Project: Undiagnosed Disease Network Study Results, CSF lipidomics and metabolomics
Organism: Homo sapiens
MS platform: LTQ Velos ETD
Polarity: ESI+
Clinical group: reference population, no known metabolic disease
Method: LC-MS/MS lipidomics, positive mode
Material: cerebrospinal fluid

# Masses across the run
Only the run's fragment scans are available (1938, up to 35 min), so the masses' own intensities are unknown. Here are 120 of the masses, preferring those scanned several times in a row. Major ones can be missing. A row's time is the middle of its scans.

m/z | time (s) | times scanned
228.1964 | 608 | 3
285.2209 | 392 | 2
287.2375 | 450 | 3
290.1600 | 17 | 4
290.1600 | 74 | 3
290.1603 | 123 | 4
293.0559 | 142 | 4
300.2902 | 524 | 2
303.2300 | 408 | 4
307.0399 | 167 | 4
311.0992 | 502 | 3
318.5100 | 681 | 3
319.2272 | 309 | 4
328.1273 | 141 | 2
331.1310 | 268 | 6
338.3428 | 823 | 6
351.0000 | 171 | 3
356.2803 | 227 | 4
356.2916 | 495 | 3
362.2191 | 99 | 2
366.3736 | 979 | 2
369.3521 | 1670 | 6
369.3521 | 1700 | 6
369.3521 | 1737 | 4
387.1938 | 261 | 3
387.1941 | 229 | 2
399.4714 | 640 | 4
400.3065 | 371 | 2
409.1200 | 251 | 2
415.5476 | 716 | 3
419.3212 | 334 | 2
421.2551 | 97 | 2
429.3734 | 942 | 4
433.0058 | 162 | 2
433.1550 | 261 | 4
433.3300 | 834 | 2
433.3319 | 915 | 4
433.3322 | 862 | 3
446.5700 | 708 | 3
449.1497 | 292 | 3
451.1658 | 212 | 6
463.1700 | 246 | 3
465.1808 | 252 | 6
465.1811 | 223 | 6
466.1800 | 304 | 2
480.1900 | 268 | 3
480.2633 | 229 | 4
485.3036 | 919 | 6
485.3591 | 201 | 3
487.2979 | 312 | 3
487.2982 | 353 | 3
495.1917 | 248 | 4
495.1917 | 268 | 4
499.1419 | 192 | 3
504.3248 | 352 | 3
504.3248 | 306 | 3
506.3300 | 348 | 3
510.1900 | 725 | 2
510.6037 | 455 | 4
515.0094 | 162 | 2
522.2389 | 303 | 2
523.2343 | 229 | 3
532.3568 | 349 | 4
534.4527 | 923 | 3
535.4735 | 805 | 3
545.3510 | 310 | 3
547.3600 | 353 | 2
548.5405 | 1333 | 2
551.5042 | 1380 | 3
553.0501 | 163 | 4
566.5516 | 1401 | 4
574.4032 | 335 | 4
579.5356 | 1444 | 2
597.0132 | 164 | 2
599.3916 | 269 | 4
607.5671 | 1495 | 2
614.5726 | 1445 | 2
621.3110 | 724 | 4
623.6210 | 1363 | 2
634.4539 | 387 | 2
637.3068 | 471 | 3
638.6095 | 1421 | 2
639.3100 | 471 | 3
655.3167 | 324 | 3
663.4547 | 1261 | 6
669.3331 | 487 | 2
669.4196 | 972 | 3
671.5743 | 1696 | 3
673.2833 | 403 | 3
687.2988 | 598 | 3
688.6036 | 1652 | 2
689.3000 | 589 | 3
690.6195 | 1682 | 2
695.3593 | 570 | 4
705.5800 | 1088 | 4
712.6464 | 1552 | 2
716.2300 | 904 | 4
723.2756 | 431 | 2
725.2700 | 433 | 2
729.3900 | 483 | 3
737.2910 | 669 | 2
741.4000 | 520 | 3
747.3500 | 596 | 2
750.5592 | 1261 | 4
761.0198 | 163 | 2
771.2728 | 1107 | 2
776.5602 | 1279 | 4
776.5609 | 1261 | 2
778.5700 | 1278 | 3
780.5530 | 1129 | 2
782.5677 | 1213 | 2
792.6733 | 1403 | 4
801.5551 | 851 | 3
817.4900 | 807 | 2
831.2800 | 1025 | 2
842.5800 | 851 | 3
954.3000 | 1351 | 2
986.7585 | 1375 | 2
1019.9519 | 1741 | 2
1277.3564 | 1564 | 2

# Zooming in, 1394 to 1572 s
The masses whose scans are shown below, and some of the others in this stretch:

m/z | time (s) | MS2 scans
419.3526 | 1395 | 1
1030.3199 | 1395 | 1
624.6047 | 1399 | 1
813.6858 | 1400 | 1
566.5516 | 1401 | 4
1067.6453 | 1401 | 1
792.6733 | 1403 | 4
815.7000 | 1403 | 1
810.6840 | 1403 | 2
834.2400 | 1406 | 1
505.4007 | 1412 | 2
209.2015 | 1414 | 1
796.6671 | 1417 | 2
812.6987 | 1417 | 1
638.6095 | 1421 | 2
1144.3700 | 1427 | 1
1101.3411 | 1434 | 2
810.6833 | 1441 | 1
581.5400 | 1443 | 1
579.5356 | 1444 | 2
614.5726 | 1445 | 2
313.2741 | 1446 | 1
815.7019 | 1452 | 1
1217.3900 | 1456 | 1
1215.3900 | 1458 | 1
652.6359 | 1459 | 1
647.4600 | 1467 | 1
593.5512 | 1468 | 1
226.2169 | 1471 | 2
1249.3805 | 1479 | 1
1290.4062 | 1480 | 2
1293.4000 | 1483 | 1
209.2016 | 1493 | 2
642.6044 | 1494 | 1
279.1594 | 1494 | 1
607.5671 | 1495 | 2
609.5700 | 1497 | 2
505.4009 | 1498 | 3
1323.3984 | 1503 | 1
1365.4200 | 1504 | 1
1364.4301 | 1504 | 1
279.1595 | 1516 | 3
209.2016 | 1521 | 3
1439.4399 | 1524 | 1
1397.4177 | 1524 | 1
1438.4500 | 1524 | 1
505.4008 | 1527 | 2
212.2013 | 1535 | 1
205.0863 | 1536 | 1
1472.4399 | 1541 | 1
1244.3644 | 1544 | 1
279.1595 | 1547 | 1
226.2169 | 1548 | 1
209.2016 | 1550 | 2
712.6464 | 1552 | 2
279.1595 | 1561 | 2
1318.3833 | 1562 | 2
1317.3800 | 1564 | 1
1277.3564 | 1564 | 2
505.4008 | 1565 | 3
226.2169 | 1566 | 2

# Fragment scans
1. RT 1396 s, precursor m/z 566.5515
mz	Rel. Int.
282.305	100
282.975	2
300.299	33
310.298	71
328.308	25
Ion formula probably C36H72NO3+. This scan alone may not settle the call. Much of the strong signal is not assigned to this ion.

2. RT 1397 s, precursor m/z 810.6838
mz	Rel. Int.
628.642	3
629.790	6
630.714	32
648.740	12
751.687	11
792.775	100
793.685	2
Ion formula C48H92NO8+; adduct and structure open. This scan alone may not settle the call. Much of the strong signal is not assigned to this ion.

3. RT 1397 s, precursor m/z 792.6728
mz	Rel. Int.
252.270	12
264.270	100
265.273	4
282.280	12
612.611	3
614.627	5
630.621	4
Likely the lipid HexCer 42:2;O2 (C48H91NO8, [M+H-H2O]+).
Fragment ions: 252.270 C17H34N+ | 264.270 C18H34N+ | 282.280 C18H36NO+ | 614.627 C42H80NO+

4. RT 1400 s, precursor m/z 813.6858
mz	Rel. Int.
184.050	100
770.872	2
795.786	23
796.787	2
Likely the lipid SM 42:2;O2 (C47H93N2O6P, [M+H]+). This scan alone may not settle the call.

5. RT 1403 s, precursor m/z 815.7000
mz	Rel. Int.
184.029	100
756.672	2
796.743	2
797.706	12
A weak lead: SM 42:1;O2, C47H95N2O6P, [M+H]+.
Fragment ions: 184.029 C8H9O3P+•

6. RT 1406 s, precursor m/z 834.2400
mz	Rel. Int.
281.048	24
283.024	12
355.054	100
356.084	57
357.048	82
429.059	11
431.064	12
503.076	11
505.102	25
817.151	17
Reads as siloxane background ion. This scan alone may not settle the call.

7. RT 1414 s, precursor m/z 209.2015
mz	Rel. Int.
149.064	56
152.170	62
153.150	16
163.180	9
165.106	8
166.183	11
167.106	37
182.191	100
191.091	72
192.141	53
Ion formula C13H25N2+; adduct and structure open. This scan alone may not settle the call.

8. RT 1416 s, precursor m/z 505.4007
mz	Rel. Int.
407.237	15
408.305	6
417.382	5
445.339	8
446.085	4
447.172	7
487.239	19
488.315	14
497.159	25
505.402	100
Ion formula probably C30H53N2O4+. This scan alone may not settle the call.

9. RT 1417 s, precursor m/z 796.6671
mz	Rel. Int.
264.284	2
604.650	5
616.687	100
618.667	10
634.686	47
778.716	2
Likely formula C47H89NO8 ([M+H]+, ion C47H90NO8+). Class: Sphingolipids. This scan alone may not settle the call.
Fragment ions: 634.686 C43H88NO+

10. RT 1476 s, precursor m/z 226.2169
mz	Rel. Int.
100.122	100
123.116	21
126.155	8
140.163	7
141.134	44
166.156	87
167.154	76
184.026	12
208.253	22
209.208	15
Ion formula probably C14H28NO+. This scan alone may not settle the call.

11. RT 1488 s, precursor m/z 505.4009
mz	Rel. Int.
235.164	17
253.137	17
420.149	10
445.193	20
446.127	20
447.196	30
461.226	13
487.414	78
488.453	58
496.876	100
Ion formula probably C30H53N2O4+. This scan alone may not settle the call.

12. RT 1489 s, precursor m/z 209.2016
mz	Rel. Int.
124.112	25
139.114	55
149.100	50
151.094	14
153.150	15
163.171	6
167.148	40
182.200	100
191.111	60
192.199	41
Ion formula probably C13H25N2+. This scan alone may not settle the call.

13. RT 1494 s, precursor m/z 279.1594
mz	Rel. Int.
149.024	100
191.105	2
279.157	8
Likely formula C16H22O4 ([M+H]+, ion C16H23O4+). Class: Benzene and substituted derivatives. This scan alone may not settle the call.
Fragment ions: 149.024 C8H5O3+ | 279.157 precursor
Ranked candidates for C16H22O4 [M+H]+: Diisobutyl phthalate, CC(C)COC(=O)c1ccccc1C(=O)OCC(C)C, p=0.23 | Octyl hydrogen phthalate, CCCCCCCCOC(=O)c1ccccc1C(=O)O, p=0.05 | Dibutyl phthalate, CCCCOC(=O)c1ccccc1C(=O)OCCCC, p=0.05 | none of these, p=0.67

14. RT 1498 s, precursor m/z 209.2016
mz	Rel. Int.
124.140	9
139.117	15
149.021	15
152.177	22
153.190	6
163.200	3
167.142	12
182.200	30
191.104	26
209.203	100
Ion formula probably C13H25N2+. This scan alone may not settle the call.

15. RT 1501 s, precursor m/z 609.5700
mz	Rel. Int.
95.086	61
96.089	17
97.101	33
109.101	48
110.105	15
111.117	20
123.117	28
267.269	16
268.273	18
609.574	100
Small ions: 123.117 C9H15+, 111.117 C8H15+, 109.101 C8H13+, 97.101 C7H13+, 95.086 C7H11+.

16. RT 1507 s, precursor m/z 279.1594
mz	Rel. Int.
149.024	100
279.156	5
Likely formula C16H22O4 ([M+H]+, ion C16H23O4+). Class: Benzene and substituted derivatives.
Fragment ions: 149.024 C8H5O3+

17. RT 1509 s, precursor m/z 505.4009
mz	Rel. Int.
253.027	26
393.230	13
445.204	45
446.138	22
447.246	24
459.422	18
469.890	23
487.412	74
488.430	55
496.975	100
Ion formula probably C30H53N2O4+. This scan alone may not settle the call.

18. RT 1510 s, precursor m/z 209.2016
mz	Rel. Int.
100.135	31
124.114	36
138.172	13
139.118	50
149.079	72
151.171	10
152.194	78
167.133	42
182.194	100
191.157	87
Ion formula C13H25N2+; adduct and structure open. This scan alone may not settle the call.

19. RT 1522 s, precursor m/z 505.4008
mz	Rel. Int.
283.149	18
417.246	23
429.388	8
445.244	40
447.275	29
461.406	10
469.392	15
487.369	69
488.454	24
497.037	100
Ion formula probably C30H53N2O4+. This scan alone may not settle the call.

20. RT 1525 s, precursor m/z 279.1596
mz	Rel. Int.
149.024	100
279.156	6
Likely formula C16H22O4 ([M+H]+, ion C16H23O4+). Class: Benzene and substituted derivatives.
Fragment ions: 149.024 C8H5O3+ | 279.156 precursor

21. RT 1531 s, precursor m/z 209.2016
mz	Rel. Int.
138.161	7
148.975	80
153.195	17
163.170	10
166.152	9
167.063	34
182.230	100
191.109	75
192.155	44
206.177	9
Ion formula C13H25N2+; adduct and structure open. This scan alone may not settle the call.

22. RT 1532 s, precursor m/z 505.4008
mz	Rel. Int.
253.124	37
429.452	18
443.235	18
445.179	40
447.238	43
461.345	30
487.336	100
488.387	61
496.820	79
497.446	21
Ion formula probably C30H53N2O4+. This scan alone may not settle the call.

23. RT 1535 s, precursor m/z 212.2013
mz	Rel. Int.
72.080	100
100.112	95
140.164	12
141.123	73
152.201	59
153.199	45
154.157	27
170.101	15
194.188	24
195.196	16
Ion formula C13H26NO+; adduct and structure open.

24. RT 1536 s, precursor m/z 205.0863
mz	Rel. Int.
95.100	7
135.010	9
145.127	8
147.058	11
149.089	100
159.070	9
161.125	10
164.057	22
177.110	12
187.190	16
Ion formula probably C12H13O3+. This scan alone may not settle the call. Much of the strong signal is not assigned to this ion.

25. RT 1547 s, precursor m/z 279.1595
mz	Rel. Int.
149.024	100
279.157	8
Likely formula C16H22O4 ([M+H]+, ion C16H23O4+). Class: Benzene and substituted derivatives.
Fragment ions: 149.024 C8H5O3+ | 279.157 precursor
Ranked candidates for C16H22O4 [M+H]+: Diisobutyl phthalate, CC(C)COC(=O)c1ccccc1C(=O)OCC(C)C, p=0.25 | Dibutyl phthalate, CCCCOC(=O)c1ccccc1C(=O)OCCCC, p=0.07 | Octyl hydrogen phthalate, CCCCCCCCOC(=O)c1ccccc1C(=O)O, p=0.05 | none of these, p=0.63

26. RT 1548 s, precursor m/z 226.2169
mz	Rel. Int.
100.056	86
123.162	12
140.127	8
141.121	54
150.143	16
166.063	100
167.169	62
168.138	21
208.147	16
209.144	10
Ion formula probably C14H28NO+. This scan alone may not settle the call.

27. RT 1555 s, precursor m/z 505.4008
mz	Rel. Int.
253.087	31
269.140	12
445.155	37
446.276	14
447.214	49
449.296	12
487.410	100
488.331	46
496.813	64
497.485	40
Ion formula probably C30H53N2O4+. This scan alone may not settle the call. Much of the strong signal is not assigned to this ion.

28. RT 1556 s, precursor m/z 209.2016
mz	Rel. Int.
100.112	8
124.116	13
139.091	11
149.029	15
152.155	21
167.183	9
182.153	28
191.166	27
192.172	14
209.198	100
Ion formula C13H25N2+; adduct and structure open. This scan alone may not settle the call.

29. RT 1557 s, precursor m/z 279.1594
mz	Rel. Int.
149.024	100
Likely formula C16H22O4 ([M+H]+, ion C16H23O4+). Class: Benzene and substituted derivatives.
Fragment ions: 149.024 C8H5O3+

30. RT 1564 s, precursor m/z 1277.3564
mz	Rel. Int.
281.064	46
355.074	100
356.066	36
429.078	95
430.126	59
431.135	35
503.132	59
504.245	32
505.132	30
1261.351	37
Reads as siloxane background ion. This scan alone may not settle the call.

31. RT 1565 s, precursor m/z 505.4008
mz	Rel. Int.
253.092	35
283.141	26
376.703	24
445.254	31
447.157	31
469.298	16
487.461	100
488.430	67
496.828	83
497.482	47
Ion formula probably C30H53N2O4+. This scan alone may not settle the call.

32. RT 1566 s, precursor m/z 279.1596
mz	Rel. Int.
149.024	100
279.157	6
Likely formula C16H22O4 ([M+H]+, ion C16H23O4+).
Fragment ions: 149.024 C8H5O3+ | 279.157 precursor
Ranked candidates for C16H22O4 [M+H]+: Dibutyl phthalate, CCCCOC(=O)c1ccccc1C(=O)OCCCC, p=0.34 | Diisobutyl phthalate, CC(C)COC(=O)c1ccccc1C(=O)OCC(C)C, p=0.07 | Octyl hydrogen phthalate, CCCCCCCCOC(=O)c1ccccc1C(=O)O, p=0.07 | none of these, p=0.52

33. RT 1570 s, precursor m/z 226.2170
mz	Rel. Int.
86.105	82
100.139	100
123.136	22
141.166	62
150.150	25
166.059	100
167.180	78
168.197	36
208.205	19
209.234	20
Ion formula probably C14H28NO+. This scan alone may not settle the call.

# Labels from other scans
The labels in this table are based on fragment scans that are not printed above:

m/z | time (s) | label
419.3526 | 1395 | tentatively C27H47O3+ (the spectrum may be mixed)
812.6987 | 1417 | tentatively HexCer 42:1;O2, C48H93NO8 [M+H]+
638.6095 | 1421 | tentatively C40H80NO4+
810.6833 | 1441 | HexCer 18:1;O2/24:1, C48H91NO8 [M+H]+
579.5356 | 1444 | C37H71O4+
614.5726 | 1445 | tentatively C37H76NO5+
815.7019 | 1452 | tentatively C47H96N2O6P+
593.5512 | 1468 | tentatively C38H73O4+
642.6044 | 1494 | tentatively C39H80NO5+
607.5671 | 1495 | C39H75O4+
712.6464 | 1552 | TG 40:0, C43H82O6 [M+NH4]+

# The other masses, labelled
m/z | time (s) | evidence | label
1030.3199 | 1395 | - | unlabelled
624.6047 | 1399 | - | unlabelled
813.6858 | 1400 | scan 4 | likely SM 42:2;O2, C47H93N2O6P [M+H]+
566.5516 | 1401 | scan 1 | tentatively C36H72NO3+ (the spectrum may be mixed)
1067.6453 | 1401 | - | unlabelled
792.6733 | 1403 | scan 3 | likely HexCer 42:2;O2, C48H91NO8 [M+H-H2O]+
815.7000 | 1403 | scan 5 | tentatively SM 42:1;O2, C47H95N2O6P [M+H]+
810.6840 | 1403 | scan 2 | probably C48H92NO8+ (the spectrum may be mixed)
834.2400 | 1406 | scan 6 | probably a siloxane background ion
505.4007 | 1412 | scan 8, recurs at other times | tentatively C30H53N2O4+ (perhaps background, or a peak's tail)
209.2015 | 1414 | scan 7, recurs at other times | probably C13H25N2+ (perhaps background, or a peak's tail)
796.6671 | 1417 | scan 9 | probably C47H89NO8 [M+H]+
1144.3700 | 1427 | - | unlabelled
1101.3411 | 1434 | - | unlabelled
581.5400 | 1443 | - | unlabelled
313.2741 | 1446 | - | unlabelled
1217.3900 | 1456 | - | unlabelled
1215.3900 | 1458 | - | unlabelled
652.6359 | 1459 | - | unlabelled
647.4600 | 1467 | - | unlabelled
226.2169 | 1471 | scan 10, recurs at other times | tentatively C14H28NO+ (perhaps background, or a peak's tail)
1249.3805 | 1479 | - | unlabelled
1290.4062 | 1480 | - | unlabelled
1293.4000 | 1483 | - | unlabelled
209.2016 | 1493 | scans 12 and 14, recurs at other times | tentatively C13H25N2+ (perhaps background, or a peak's tail)
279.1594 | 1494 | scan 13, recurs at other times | probably C16H22O4 [M+H]+ (perhaps background, or a peak's tail)
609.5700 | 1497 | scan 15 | unlabelled
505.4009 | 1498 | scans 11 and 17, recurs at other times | tentatively C30H53N2O4+ (perhaps background, or a peak's tail)
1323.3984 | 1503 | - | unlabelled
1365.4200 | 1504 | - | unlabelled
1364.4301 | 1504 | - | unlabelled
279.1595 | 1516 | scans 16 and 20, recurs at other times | probably C16H22O4 [M+H]+ (perhaps background, or a peak's tail)
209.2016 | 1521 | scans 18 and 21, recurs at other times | probably C13H25N2+ (perhaps background, or a peak's tail)
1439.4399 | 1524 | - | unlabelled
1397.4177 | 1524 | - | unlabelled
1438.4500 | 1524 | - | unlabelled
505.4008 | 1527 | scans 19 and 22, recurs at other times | tentatively C30H53N2O4+ (perhaps background, or a peak's tail)
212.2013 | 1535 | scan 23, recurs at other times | probably C13H26NO+ (perhaps background, or a peak's tail)
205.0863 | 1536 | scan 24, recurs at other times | tentatively C12H13O3+ (the spectrum may be mixed) (perhaps background, or a peak's tail)
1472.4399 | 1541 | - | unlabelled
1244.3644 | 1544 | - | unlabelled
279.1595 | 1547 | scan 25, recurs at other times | probably C16H22O4 [M+H]+ (perhaps background, or a peak's tail)
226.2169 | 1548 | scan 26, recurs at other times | tentatively C14H28NO+ (perhaps background, or a peak's tail)
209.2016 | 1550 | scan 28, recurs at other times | probably C13H25N2+ (perhaps background, or a peak's tail)
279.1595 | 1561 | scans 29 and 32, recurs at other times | probably C16H22O4 [M+H]+ (perhaps background, or a peak's tail)
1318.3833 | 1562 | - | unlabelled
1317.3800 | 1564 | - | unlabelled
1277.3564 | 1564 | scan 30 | probably a siloxane background ion
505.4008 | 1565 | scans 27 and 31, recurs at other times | tentatively C30H53N2O4+ (the spectrum may be mixed) (perhaps background, or a peak's tail)
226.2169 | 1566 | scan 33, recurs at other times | tentatively C14H28NO+ (perhaps background, or a peak's tail)